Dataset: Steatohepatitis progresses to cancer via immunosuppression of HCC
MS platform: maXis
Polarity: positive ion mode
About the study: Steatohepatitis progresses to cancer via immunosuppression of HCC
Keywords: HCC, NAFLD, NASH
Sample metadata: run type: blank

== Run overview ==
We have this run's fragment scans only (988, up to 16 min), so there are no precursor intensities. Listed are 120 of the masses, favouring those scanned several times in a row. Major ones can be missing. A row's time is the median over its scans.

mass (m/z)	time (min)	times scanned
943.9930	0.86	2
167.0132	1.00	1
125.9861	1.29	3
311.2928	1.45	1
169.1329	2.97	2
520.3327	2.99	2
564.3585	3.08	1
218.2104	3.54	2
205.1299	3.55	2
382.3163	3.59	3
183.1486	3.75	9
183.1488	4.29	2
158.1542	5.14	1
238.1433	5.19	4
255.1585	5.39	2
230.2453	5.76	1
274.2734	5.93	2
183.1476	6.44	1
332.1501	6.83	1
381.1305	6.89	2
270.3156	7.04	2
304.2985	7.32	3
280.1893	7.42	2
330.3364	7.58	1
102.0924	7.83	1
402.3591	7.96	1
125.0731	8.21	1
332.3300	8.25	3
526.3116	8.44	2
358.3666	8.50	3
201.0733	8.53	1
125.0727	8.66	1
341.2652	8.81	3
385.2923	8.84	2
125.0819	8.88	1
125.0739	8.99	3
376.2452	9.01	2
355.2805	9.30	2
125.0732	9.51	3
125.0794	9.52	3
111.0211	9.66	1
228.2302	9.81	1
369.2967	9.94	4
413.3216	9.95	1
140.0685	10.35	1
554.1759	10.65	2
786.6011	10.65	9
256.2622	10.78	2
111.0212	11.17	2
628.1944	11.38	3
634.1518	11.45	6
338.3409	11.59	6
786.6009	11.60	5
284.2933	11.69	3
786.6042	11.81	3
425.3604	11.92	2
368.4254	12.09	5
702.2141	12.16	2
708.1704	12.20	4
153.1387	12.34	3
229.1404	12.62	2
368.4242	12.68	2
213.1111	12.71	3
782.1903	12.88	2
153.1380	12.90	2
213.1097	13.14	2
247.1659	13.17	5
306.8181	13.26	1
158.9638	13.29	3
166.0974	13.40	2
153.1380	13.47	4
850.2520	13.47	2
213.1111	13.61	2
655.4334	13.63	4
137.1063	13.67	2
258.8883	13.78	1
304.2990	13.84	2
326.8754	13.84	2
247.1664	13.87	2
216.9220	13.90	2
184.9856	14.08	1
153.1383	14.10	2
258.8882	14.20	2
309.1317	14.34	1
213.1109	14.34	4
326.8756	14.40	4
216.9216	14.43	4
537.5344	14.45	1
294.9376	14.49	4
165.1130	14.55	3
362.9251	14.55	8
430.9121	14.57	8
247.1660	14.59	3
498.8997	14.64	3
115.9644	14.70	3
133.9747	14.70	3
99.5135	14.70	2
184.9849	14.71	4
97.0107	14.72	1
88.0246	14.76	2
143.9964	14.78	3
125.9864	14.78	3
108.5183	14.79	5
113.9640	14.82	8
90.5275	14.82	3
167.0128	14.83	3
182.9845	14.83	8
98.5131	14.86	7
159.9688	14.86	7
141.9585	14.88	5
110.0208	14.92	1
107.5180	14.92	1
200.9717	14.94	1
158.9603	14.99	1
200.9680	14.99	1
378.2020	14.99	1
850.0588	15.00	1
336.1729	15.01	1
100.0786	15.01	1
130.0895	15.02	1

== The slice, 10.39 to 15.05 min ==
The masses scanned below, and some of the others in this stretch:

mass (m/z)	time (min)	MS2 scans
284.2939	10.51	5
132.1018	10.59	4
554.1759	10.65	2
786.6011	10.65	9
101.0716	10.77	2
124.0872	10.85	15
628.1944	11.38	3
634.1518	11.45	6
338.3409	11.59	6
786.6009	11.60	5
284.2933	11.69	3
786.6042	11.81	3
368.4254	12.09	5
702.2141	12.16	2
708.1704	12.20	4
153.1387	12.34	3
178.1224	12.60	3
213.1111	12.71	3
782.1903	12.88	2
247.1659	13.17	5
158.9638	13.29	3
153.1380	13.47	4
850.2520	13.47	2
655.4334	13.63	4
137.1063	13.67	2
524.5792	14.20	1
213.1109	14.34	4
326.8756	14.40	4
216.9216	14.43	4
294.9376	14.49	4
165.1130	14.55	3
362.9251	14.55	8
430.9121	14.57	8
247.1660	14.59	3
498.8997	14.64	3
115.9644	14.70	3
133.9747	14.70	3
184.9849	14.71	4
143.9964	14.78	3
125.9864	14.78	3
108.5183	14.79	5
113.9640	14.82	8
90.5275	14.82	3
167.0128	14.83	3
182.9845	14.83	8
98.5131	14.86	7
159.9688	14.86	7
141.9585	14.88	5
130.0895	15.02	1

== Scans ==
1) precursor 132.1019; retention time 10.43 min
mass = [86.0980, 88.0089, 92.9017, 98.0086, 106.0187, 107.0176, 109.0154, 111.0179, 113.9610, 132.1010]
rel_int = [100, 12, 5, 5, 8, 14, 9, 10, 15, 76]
C6H14NO2+; most likely C6H13NO2 as [M+H]+. No structure assigned. Likely class: Carboxylic acids and derivatives.
Structure candidates for C6H13NO2 [M+H]+, most likely first: Isoleucine, CCC(C)C(N)C(=O)O (0.13); Leucine, CC(C)CC(N)C(=O)O (0.05); other (0.82)
Peaks: 86.0980: C5H12N+ (loss of CH2O2); 132.1010: precursor

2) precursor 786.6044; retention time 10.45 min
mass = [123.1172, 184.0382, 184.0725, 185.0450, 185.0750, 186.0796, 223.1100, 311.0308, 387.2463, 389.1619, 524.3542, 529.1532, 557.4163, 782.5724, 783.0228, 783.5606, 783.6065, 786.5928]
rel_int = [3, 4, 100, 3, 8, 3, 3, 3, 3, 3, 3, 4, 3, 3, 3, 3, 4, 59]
[M+H]+ of PC 36:2, C44H84NO8P (rule-based lipid annotation). Sum composition; the individual chains are not resolved.
Peaks: 184.0725: C5H15NO4P+; 786.5928: precursor

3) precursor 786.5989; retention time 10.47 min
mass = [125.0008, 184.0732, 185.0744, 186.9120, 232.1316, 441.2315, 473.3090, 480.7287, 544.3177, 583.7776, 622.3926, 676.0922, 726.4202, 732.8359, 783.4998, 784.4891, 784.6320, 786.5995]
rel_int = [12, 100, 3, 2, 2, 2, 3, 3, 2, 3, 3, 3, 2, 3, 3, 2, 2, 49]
Lipid: PC 36:2 (C44H84NO8P, [M+H]+). Sum composition; the individual chains are not resolved.
Peaks: 125.0008: C2H6O4P+; 184.0732: C5H15NO4P+; 786.5995: precursor

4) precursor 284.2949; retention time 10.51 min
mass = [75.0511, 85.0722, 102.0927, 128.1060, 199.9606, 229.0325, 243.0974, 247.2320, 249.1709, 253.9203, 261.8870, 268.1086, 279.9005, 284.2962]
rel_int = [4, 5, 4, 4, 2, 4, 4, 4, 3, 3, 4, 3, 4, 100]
Best ion formula, uncertain: C18H38NO+.

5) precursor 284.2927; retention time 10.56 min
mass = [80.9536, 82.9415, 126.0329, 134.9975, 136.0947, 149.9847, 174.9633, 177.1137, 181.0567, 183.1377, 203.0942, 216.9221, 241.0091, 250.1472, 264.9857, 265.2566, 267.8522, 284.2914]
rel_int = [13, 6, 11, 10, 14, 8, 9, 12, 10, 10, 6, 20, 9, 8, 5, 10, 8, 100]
Best ion formula, uncertain: C18H38NO+. A better scan would help confirm this.

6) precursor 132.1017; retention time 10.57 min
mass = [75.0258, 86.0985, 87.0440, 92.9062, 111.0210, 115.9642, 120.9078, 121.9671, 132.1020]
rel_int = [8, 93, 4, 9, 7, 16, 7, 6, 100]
Composition C6H14NO2+; not identified further. A better scan would help confirm this.

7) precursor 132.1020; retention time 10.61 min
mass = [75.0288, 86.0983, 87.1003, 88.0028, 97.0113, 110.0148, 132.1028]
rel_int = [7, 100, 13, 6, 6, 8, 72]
Composition C6H14NO2+; not identified further. A better scan would help confirm this.

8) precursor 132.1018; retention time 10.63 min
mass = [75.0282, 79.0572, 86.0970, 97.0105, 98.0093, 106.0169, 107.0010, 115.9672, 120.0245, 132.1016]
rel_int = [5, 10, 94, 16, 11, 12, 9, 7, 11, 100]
[M+H]+ of C6H13NO2; a weak lead is Leucine, CC(C)CC(N)C(=O)O or something close to it. Likely class: Carboxylic acids and derivatives.
Peaks: 86.0970: C5H12N+ (loss of CH2O2); 132.1016: precursor

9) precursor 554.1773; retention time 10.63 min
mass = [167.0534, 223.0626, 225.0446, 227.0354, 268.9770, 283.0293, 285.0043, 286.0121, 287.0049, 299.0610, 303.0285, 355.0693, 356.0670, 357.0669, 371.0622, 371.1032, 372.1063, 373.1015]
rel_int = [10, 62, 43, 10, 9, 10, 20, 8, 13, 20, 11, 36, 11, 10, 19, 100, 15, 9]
Likely siloxane background ion.

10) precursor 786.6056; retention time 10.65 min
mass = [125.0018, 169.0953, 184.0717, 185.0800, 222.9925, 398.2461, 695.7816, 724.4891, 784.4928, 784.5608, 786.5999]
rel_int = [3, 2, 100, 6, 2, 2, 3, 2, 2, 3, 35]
Best ion formula, uncertain: C44H85NO8P+. Likely class: Glycerophospholipids.
Peaks: 184.0717: C5H15NO4P+; 185.0800: C9H13O4+; 786.5999: precursor

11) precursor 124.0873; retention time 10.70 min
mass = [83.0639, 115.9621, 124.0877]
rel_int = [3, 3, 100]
Composition C6H10N3+; not identified further. A better scan would help confirm this.

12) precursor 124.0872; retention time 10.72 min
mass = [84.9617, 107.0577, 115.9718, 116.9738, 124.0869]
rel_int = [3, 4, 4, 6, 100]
Composition C6H10N3+; not identified further. A better scan would help confirm this.

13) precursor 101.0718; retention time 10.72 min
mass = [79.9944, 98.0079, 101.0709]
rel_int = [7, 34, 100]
Best ion formula, uncertain: C4H9N2O+. A better scan would help confirm this.

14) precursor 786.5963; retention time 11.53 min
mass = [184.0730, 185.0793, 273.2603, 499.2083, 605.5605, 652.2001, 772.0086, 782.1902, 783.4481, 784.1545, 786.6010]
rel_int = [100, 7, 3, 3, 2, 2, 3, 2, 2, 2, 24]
[M+H]+ of PC 36:2, C44H84NO8P (rule-based lipid annotation). Sum composition; the individual chains are not resolved.
Peaks: 184.0730: C5H15NO4P+; 185.0793: C9H13O4+; 786.6010: precursor

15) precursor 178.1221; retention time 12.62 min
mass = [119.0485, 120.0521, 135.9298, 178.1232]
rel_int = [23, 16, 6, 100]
Composition C11H16NO+; not identified further.
Peaks: 119.0485: C8H7O+ (loss of C3H9N); 178.1232: precursor

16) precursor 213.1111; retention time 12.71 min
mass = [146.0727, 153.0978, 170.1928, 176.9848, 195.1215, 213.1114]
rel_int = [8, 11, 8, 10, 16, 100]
Best ion formula, uncertain: C9H18NaO4+. A better scan would help confirm this.

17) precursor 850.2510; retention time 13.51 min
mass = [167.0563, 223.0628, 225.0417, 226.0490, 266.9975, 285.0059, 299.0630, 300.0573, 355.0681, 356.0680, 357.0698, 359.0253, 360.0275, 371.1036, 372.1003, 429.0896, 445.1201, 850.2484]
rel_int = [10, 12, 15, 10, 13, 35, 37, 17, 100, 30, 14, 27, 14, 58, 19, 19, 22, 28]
Likely siloxane background ion.

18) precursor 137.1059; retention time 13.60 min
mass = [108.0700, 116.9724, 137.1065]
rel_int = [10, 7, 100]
Best ion formula, uncertain: C8H13N2+. A better scan would help confirm this.

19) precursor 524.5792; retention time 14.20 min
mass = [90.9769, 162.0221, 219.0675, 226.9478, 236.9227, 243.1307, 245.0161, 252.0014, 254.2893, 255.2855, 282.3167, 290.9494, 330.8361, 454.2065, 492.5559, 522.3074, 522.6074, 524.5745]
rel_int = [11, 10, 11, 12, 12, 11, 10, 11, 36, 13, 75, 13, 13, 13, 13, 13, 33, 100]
Precursor loses CH4O to 492.5559.

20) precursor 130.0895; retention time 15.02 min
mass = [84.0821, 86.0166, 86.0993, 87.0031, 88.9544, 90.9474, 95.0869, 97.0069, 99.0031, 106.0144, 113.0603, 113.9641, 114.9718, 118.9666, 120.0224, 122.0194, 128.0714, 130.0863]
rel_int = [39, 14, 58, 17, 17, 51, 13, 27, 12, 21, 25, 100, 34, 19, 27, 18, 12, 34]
Precursor loses CO2 to 86.0993. Fragments with one fitting formula: 84.0821 C5H10N+.

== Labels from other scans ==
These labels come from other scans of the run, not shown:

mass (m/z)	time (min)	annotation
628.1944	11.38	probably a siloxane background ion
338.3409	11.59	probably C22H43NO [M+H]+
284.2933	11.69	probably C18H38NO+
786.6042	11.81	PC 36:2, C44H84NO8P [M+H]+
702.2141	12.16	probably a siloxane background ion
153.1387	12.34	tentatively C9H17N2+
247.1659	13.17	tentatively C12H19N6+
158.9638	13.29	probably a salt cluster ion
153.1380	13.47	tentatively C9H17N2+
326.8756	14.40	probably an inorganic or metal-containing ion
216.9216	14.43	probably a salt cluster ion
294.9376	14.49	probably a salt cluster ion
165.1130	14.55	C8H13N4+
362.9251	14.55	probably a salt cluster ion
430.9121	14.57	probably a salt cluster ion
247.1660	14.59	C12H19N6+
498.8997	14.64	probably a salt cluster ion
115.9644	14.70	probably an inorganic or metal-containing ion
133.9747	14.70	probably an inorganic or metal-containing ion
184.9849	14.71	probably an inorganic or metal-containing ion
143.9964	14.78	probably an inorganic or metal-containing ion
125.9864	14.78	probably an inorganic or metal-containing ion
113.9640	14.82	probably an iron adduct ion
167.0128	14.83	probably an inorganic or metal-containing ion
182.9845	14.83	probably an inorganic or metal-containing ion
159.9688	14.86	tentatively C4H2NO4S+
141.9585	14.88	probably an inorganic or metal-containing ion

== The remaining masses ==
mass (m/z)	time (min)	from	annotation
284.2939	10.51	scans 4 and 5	tentatively C18H38NO+
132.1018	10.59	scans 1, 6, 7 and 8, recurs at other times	tentatively Leucine or an isomer, C6H13NO2 [M+H]+ (perhaps background, or a peak's tail)
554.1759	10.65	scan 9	probably a siloxane background ion
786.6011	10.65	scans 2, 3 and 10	PC 36:2, C44H84NO8P [M+H]+
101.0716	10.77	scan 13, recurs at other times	tentatively C4H9N2O+ (perhaps background, or a peak's tail)
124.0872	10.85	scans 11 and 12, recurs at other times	probably C6H10N3+ (perhaps background, or a peak's tail)
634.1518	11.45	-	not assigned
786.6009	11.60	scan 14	PC 36:2, C44H84NO8P [M+H]+
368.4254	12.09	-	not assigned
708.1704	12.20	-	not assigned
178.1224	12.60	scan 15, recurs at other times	C11H16NO+ (perhaps background, or a peak's tail)
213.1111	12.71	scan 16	tentatively C9H18NaO4+
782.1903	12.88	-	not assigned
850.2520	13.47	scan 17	probably a siloxane background ion
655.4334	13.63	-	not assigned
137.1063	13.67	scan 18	tentatively C8H13N2+
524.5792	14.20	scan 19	not assigned
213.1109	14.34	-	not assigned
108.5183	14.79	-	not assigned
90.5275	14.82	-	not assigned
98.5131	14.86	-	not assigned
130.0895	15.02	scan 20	not assigned